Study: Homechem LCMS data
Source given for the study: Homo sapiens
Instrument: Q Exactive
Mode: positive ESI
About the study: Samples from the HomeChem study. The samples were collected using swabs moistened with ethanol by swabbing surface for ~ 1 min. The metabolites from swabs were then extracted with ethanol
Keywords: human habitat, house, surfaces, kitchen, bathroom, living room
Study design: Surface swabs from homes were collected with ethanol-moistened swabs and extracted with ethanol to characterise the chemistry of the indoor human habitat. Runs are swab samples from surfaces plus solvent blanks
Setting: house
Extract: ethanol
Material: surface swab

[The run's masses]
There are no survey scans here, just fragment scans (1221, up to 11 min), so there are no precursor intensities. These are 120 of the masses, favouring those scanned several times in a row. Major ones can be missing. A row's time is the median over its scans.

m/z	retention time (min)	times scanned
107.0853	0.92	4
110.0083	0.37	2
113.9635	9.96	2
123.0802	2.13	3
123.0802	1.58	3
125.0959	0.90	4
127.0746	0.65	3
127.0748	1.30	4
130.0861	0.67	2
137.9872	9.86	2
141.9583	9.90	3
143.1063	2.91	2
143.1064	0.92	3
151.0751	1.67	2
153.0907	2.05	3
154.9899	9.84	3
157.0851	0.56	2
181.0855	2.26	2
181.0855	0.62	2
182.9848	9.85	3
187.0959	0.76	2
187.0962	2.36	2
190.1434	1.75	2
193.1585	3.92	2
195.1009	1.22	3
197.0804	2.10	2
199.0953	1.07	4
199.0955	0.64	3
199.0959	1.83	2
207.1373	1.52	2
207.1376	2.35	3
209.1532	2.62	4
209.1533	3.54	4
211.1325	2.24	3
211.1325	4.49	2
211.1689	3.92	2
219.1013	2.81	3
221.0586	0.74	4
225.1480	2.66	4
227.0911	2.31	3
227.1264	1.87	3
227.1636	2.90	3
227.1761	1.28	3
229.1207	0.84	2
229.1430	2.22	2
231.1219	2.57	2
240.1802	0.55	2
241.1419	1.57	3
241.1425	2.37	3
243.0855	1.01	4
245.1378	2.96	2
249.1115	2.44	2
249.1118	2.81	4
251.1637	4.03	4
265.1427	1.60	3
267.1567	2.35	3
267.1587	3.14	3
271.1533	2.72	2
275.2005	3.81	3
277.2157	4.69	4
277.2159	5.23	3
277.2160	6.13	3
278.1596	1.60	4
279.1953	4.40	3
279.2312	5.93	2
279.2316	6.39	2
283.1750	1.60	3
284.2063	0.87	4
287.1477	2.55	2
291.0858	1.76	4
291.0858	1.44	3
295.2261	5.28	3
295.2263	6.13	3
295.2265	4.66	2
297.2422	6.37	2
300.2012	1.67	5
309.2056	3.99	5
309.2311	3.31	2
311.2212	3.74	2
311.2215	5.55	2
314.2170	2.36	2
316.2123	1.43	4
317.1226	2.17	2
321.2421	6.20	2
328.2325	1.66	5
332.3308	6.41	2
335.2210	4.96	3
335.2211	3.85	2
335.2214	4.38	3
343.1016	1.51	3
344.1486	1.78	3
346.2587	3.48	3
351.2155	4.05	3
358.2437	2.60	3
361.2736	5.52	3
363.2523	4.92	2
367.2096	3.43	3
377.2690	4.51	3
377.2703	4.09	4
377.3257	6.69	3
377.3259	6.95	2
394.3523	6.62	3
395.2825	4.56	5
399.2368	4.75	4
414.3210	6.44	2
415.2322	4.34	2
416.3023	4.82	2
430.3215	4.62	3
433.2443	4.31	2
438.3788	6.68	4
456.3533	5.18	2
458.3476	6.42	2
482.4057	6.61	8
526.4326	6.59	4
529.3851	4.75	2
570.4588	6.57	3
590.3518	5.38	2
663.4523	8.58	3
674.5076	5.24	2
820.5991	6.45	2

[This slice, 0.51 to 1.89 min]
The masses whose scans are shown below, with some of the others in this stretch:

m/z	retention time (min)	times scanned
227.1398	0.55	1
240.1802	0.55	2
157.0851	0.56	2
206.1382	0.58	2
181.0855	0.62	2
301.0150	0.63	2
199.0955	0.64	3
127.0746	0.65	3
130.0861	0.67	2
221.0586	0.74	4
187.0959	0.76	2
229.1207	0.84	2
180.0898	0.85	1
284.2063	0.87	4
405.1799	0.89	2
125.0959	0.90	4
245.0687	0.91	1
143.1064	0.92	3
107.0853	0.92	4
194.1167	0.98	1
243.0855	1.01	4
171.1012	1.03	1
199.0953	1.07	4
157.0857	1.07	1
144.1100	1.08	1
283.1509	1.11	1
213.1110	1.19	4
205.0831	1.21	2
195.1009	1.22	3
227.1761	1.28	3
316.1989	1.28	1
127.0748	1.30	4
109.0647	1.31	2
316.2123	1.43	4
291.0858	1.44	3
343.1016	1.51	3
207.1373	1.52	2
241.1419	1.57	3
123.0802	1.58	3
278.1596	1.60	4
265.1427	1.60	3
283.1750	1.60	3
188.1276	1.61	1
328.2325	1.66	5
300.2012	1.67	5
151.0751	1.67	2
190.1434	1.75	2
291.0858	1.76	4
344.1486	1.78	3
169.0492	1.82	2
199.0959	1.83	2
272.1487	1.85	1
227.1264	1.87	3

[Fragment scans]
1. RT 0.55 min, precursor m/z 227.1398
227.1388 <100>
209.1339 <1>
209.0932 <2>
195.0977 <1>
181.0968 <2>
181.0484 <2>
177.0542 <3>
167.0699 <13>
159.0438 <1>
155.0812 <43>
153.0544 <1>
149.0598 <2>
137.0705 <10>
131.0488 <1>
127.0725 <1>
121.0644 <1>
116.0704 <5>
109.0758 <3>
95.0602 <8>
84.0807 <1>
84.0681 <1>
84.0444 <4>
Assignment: Fragments with one fitting formula: 155.0812 C7H11N2O2+, 137.0705 C7H9N2O+, 116.0704 C5H10NO2+, 109.0758 C6H9N2+, 95.0602 C5H7N2+, 84.0444 C4H6NO+. Formula: undetermined. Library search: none.

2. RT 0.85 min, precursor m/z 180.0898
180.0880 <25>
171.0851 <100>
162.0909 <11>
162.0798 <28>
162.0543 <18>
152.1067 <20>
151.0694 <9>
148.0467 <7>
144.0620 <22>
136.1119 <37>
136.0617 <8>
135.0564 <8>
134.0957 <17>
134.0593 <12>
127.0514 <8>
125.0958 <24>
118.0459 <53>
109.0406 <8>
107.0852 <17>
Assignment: Precursor loses H2O to 162.0798. Fragments with one fitting formula: 136.0617 C5H6N5+, 134.0957 C9H12N+, 134.0593 C8H8NO+, 107.0852 C8H11+. Formula: undetermined. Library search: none.

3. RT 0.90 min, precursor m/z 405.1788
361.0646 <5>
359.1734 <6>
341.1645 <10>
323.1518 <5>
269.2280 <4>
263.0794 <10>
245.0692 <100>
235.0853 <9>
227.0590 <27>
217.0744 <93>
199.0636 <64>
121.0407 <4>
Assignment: Ranked ion formulas (unconfirmed): C16H29N4O6S+ 0.14. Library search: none.

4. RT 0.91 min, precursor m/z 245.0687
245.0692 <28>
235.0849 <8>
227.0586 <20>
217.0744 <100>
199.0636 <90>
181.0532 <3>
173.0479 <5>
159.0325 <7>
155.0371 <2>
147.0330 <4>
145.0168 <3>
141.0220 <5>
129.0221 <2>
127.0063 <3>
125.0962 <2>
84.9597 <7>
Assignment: Reads as metal adduct ion. Estimated probability 0.85.

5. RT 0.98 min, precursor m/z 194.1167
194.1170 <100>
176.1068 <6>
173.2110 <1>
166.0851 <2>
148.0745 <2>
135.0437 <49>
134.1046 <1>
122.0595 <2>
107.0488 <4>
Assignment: C11H16NO2+; most likely C11H15NO2 as [M+H]+. No structure assigned. Estimated probability 0.85.
Structure candidates for C11H15NO2 [M+H]+, most likely first:
- 2-phenyl-2-(propylamino)acetic acid, CCCNC(C(=O)O)c1ccccc1, p=0.14
- 2-phenyl-2-(trimethylazaniumyl)acetate, C[N+](C)(C)C(C(=O)[O-])c1ccccc1, p=0.07
- other, p=0.79
Peak formulas, by exact mass:
- 194.1170 C11H16NO2+ precursor
- 176.1068 C11H14NO+ loss of H2O
- 135.0437 C8H7O2+ loss of C3H9N
- 122.0595 C7H8NO+ loss of C4H8O
- 107.0488 C7H7O+ loss of C4H9NO

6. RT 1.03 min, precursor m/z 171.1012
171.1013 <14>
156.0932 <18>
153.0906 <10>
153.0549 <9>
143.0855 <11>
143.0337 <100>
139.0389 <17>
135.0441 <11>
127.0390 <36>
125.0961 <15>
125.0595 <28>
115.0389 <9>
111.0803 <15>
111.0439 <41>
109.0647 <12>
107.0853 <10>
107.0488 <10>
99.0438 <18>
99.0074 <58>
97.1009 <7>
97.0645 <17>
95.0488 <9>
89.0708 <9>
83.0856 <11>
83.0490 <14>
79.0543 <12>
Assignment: C9H15O3+; most likely C9H14O3 as [M+H]+. No structure assigned. Estimated probability 0.82.
Structure candidates for C9H14O3 [M+H]+, most likely first:
- 4-hydroxybut-2-enyl 2-methylbut-2-enoate, CC=C(C)C(=O)OCC=CCO, p=0.16
- 4-hydroxybut-2-enyl 3-methylbut-2-enoate, CC(C)=CC(=O)OCC=CCO, p=0.07
- 2-(Diethoxymethyl)furan, CCOC(OCC)c1ccco1, p=0.04
- other, p=0.73
Peak formulas, by exact mass:
- 171.1013 C9H15O3+ precursor
- 153.0906 C9H13O2+ loss of H2O
- 127.0390 C6H7O3+ loss of C3H8
- 125.0961 C8H13O+ loss of CH2O2
- 125.0595 C7H9O2+ loss of C2H6O
- 115.0389 C5H7O3+ loss of C4H8
- 111.0803 C7H11O+ loss of C2H4O2
- 111.0439 C6H7O2+ loss of C3H8O
- 109.0647 C7H9O+ loss of C2H6O2
- 107.0853 C8H11+ loss of CH2O2 + H2O
- 107.0488 C7H7O+
- 99.0438 C5H7O2+ loss of C4H8O
- 99.0074 C4H3O3+ loss of C5H12
- 97.1009 C7H13+ loss of C2H2O3
- 97.0645 C6H9O+ loss of C3H6O2
- 95.0488 C6H7O+ loss of C3H8O2
- 83.0856 C6H11+ loss of C3H4O3
- 83.0490 C5H7O+ loss of C4H8O2
- 79.0543 C6H7+ loss of C3H8O3

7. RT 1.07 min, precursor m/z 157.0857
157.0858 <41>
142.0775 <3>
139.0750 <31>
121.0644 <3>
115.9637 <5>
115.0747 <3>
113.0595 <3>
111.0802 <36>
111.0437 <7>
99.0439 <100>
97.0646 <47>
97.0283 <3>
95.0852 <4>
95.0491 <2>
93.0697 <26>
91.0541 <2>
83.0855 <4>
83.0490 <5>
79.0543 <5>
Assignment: Composition C8H13O3+; not identified further. This scan alone may not settle the call. Estimated probability 0.98.
Peak formulas, by exact mass:
- 157.0858 C8H13O3+ precursor
- 139.0750 C8H11O2+ loss of H2O
- 111.0802 C7H11O+ loss of CH2O2
- 111.0437 C6H7O2+ loss of C2H6O
- 99.0439 C5H7O2+ loss of C3H6O
- 97.0646 C6H9O+ loss of C2H4O2
- 95.0852 C7H11+ loss of CH2O3
- 93.0697 C7H9+ loss of CH2O2 + H2O
- 83.0490 C5H7O+ loss of C3H6O2
- 79.0543 C6H7+ loss of C2H6O3

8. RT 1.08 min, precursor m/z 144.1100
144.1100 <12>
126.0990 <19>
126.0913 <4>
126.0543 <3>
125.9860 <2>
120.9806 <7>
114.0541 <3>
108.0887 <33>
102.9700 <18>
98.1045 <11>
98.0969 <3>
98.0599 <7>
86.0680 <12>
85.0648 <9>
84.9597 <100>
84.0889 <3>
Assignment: Precursor loses H2O to 126.0990, 2 H2O to 108.0887, CH2O2 to 98.1045. Formula: undetermined. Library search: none.

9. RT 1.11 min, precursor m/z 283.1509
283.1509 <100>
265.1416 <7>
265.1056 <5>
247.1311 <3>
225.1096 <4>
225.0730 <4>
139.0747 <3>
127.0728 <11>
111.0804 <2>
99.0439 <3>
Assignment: C13H24NaO5+; most likely C13H24O5 as [M+Na]+. No structure assigned. This scan alone may not settle the call. Estimated probability 0.70.
Peak formulas, by exact mass:
- 283.1509 C13H24NaO5+ precursor
- 225.1096 C10H18NaO4+ loss of C3H6O
- 225.0730 C9H14NaO5+ loss of C4H10
- 139.0747 C8H11O2+
- 127.0728 C5H12NaO2+ loss of C8H12O3
- 111.0804 C7H11O+ loss of C6H13NaO4
- 99.0439 C5H7O2+ loss of C8H17NaO3

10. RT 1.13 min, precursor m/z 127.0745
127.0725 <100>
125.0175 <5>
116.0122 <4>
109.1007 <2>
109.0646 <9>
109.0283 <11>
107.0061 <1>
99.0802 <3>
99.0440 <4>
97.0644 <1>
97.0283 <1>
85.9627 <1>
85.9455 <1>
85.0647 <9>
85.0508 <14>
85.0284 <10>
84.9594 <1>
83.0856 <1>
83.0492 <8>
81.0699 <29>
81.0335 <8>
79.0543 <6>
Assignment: Precursor loses H2O to 109.0646, C2H2O to 85.0647, C3H6 to 85.0284, CH2O2 to 81.0699. Fragments with one fitting formula: 109.0646 C7H9O+, 99.0802 C6H11O+, 99.0440 C5H7O2+, 85.0647 C5H9O+, 85.0284 C4H5O2+, 83.0492 C5H7O+, 81.0699 C6H9+, 81.0335 C5H5O+, 79.0543 C6H7+. Formula: undetermined. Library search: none.

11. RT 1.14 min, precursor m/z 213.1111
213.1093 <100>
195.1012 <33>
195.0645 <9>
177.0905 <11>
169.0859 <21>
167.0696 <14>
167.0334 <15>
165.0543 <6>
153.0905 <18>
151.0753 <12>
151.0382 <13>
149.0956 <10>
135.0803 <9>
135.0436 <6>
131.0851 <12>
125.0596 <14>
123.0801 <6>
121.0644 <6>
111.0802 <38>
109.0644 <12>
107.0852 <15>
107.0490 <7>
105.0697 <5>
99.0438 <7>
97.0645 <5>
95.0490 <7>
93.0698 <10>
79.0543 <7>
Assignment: Precursor loses H2O to 195.1012, 2 H2O to 177.0905, C2H6O to 167.0696, C2H4O2 to 153.0905. Fragments with one fitting formula: 169.0859 C9H13O3+, 151.0753 C9H11O2+, 149.0956 C10H13O+, 135.0803 C9H11O+, 125.0596 C7H9O2+, 123.0801 C8H11O+, 121.0644 C8H9O+, 111.0802 C7H11O+, 109.0644 C7H9O+, 107.0852 C8H11+, 107.0490 C7H7O+, 105.0697 C8H9+, 99.0438 C5H7O2+, 97.0645 C6H9O+, 95.0490 C6H7O+, 93.0698 C7H9+, 79.0543 C6H7+. Formula: undetermined. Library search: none.

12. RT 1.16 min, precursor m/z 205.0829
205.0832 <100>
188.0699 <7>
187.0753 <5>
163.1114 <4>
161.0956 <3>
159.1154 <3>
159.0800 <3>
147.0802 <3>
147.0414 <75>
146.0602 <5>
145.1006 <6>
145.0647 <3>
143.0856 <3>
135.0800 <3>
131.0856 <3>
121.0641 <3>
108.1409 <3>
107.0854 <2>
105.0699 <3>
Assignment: Best ion formula, uncertain: C10H14NaO3+. Estimated probability 0.73.
Structure candidates for C10H14O3 [M+Na]+, most likely first:
- 2,2,6-trimethyl-7,7a-dihydro-3aH-1,3-benzodioxol-4-one, CC1=CC(=O)C2OC(C)(C)OC2C1, p=0.09
- 2,2-dimethyl-4,4a,8,8a-tetrahydro-1,3-benzodioxin-5-one, CC1(C)OCC2C(=O)C=CCC2O1, p=0.07
- 5-[(4S)-2,2-dimethyl-1,3-dioxolan-4-yl]penta-2,4-dienal, CC1(C)OCC(C=CC=CC=O)O1, p=0.06
- 2,2,3a-trimethyl-4,7a-dihydro-1,3-benzodioxol-5-one, CC1(C)OC2C=CC(=O)CC2(C)O1, p=0.04
- 2,2,7a-trimethyl-3a,4-dihydro-1,3-benzodioxol-5-one, CC1(C)OC2CC(=O)C=CC2(C)O1, p=0.03
- other, p=0.71
Peak formulas, by exact mass:
- 205.0832 C10H14NaO3+ precursor
- 147.0802 C10H11O+
- 147.0414 C7H8NaO2+ loss of C3H6O
- 145.0647 C10H9O+
- 121.0641 C8H9O+ loss of C2H5NaO2
- 105.0699 C8H9+ loss of C2H5NaO3

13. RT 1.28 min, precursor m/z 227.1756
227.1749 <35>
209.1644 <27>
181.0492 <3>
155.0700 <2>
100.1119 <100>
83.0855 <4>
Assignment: Tentatively 1,8-diazacyclotetradecane-2,7-dione, O=C1CCCCC(=O)NCCCCCCN1 (C12H22N2O2, [M+H]+). Estimated probability 0.65.
Structure candidates for C12H22N2O2 [M+H]+, most likely first:
- 1,8-diazacyclotetradecane-2,7-dione, O=C1CCCCC(=O)NCCCCCCN1, p=0.65
- other, p=0.35
Peak formulas, by exact mass:
- 227.1749 C12H23N2O2+ precursor
- 209.1644 C12H21N2O+ loss of H2O
- 100.1119 C6H14N+ loss of C6H9NO2
- 83.0855 C6H11+ loss of C6H12N2O2

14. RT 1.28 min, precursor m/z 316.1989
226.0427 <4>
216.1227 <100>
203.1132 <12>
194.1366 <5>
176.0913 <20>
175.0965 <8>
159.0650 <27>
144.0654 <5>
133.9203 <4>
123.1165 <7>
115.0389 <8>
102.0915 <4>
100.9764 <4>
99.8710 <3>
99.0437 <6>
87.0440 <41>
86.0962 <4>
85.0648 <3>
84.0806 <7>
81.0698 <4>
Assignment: Fragments with one fitting formula: 123.1165 C9H15+, 115.0389 C5H7O3+, 99.0437 C5H7O2+, 87.0440 C4H7O2+, 84.0806 C5H10N+. Formula: undetermined. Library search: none.

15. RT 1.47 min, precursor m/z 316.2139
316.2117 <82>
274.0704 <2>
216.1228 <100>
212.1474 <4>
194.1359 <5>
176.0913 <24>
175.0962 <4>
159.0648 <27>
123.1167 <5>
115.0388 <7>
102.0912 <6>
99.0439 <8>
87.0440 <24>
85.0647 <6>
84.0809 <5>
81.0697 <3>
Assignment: Fragments with one fitting formula: 123.1167 C9H15+, 115.0388 C5H7O3+, 102.0912 C5H12NO+, 99.0439 C5H7O2+, 87.0440 C4H7O2+, 85.0647 C5H9O+, 84.0809 C5H10N+. Formula: undetermined. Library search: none.

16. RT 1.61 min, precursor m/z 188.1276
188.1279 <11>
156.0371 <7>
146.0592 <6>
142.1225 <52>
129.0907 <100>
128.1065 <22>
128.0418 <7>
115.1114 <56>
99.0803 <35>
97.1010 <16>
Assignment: Tentatively 2-amino-4-oxononanoic acid, CCCCCC(=O)CC(N)C(=O)O (C9H17NO3, [M+H]+). Estimated probability 0.52.
Structure candidates for C9H17NO3 [M+H]+, most likely first:
- 2-amino-4-oxononanoic acid, CCCCCC(=O)CC(N)C(=O)O, p=0.52
- other, p=0.48
Peak formulas, by exact mass:
- 188.1279 C9H18NO3+ precursor
- 142.1225 C8H16NO+ loss of CH2O2
- 129.0907 C7H13O2+ loss of C2H5NO
- 128.1065 C7H14NO+ loss of C2H4O2
- 115.1114 C7H15O+ loss of C2H3NO2
- 99.0803 C6H11O+ loss of C3H7NO2
- 97.1010 C7H13+ loss of C2H5NO3

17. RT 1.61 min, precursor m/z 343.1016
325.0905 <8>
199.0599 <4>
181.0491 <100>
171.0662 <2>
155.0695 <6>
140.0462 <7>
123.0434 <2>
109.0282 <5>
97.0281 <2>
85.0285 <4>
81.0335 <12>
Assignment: Tentatively COc1cc(C(=O)OCC2OC(O)C(O)C(O)C2O)cc(OC)c1O or a related isomer (C15H20O10, [M+H-H2O]+). Estimated probability 0.59. Likely class: Tannins.
Peak formulas, by exact mass:
- 325.0905 C15H17O8+ loss of H2O
- 199.0599 C9H11O5+ loss of C6H8O4
- 181.0491 C9H9O4+ loss of C6H10O5
- 155.0695 C8H11O3+ loss of C7H8O6
- 109.0282 C6H5O2+
- 81.0335 C5H5O+

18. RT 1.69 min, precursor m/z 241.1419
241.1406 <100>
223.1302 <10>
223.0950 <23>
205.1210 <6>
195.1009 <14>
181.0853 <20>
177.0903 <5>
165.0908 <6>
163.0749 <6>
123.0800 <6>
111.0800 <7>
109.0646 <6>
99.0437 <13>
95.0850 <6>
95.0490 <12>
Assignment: Precursor loses 2 H2O to 205.1210, C2H6O to 195.1009, C6H10O4 to 95.0850. Fragments with one fitting formula: 165.0908 C10H13O2+, 123.0800 C8H11O+, 111.0800 C7H11O+, 109.0646 C7H9O+, 99.0437 C5H7O2+, 95.0850 C7H11+, 95.0490 C6H7O+. Formula: undetermined. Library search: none.

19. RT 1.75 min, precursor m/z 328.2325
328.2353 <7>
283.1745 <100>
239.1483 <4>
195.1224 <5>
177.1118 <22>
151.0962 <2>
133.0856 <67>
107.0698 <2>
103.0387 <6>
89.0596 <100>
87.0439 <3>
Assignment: Tentatively CCOCCOCCOCCOCCOCCOCCO (C14H30O7, [M+NH4]+). Estimated probability 0.63.
Structure candidates for C14H30O7 [M+NH4]+, most likely first:
- CCOCCOCCOCCOCCOCCOCCO, p=0.63
- other, p=0.37
Peak formulas, by exact mass:
- 328.2353 C14H34NO7+ precursor
- 283.1745 C12H27O7+ loss of C2H7N
- 239.1483 C10H23O6+ loss of C4H11NO
- 195.1224 C8H19O5+ loss of C6H15NO2
- 177.1118 C8H17O4+
- 133.0856 C6H13O3+
- 103.0387 C4H7O3+
- 89.0596 C4H9O2+

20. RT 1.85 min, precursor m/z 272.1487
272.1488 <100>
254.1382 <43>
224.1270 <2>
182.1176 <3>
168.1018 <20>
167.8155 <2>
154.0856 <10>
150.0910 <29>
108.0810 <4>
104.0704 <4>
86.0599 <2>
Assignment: Tentatively CC1(C)CC(=O)C(C=NC(CO)(CO)CO)=C(O)C1 (C13H21NO5, [M+H]+). Estimated probability 0.55.
Structure candidates for C13H21NO5 [M+H]+, most likely first:
- CC1(C)CC(=O)C(C=NC(CO)(CO)CO)=C(O)C1, p=0.55
- other, p=0.45
Peak formulas, by exact mass:
- 272.1488 C13H22NO5+ precursor
- 254.1382 C13H20NO4+ loss of H2O
- 224.1270 C12H18NO3+ loss of CH4O2
- 182.1176 C10H16NO2+ loss of C3H6O3
- 168.1018 C9H14NO2+ loss of C4H8O3
- 154.0856 C8H12NO2+ loss of C5H10O3
- 150.0910 C9H12NO+ loss of C4H10O4
- 108.0810 C7H10N+ loss of C6H12O5
- 104.0704 C4H10NO2+ loss of C9H12O3
- 86.0599 C4H8NO+ loss of C9H14O4

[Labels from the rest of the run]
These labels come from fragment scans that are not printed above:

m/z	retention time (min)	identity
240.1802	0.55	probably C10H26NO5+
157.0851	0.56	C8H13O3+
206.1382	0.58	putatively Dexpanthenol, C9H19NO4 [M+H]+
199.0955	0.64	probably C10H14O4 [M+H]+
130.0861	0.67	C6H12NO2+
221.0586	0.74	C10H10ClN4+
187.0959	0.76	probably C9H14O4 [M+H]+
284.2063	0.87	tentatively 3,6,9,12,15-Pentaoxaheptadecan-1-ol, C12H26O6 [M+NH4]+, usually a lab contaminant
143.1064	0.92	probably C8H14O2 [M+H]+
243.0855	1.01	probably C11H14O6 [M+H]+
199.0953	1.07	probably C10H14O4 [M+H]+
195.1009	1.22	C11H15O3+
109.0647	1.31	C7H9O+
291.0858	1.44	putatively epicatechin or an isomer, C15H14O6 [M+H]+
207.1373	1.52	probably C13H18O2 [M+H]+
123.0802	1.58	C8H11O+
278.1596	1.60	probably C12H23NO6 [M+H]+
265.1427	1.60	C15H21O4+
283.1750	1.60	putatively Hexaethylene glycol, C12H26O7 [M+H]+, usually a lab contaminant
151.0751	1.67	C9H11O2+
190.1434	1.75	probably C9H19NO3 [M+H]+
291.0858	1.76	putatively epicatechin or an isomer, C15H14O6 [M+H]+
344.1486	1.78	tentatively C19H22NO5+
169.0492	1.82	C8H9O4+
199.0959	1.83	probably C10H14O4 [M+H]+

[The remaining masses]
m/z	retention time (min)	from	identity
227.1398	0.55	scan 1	no label
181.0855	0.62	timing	probably [M+H-H2O]+ of the molecule that gives 199.0955 (C10H14O4)
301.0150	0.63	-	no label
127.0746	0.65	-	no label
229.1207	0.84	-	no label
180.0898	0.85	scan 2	no label
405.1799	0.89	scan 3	no label
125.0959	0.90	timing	probably [M+H-H2O]+ of the molecule that gives 143.1064 (C8H14O2)
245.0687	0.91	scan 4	probably a metal adduct ion
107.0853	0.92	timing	probably [M+H-2H2O]+ of the molecule that gives 143.1064 (C8H14O2)
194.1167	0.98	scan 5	probably C11H15NO2 [M+H]+
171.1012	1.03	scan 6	probably C9H14O3 [M+H]+
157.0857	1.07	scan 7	probably C8H13O3+
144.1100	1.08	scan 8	no label
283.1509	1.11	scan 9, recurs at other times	probably C13H24O5 [M+Na]+ (perhaps background, or a peak's tail)
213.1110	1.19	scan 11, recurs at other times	no label (perhaps background, or a peak's tail)
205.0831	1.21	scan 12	tentatively C10H14NaO3+
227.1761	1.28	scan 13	tentatively 1,8-diazacyclotetradecane-2,7-dione, C12H22N2O2 [M+H]+, usually a lab contaminant
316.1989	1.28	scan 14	no label
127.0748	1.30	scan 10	no label
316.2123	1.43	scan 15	no label
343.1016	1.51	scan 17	tentatively COc1cc(C(=O)OCC2OC(O)C(O)C(O)C2O)cc(OC)c1O or an isomer, C15H20O10 [M+H-H2O]+
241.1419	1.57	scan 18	no label
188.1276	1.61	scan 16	tentatively 2-amino-4-oxononanoic acid, C9H17NO3 [M+H]+
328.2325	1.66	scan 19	tentatively CCOCCOCCOCCOCCOCCOCCO, C14H30O7 [M+NH4]+, usually a lab contaminant
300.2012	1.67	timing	probably [M+NH4]+ of the molecule that gives 283.1750 (putatively Hexaethylene glycol), usually a lab contaminant
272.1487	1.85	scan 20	tentatively CC1(C)CC(=O)C(C=NC(CO)(CO)CO)=C(O)C1, C13H21NO5 [M+H]+
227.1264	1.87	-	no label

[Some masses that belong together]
- At 0.64 min, 2 masses probably come from one molecule, C10H14O4: 199.0955 [M+H]+ and 181.0855 [M+H-H2O]+.
- At 0.92 min, 3 masses probably come from one molecule, C8H14O2: 143.1064 [M+H]+, 125.0959 [M+H-H2O]+ and 107.0853 [M+H-2H2O]+.
- At 1.60 min, 2 masses probably come from one molecule, putatively Hexaethylene glycol (C12H26O7), usually a lab contaminant: 283.1750 [M+H]+ and 300.2012 [M+NH4]+.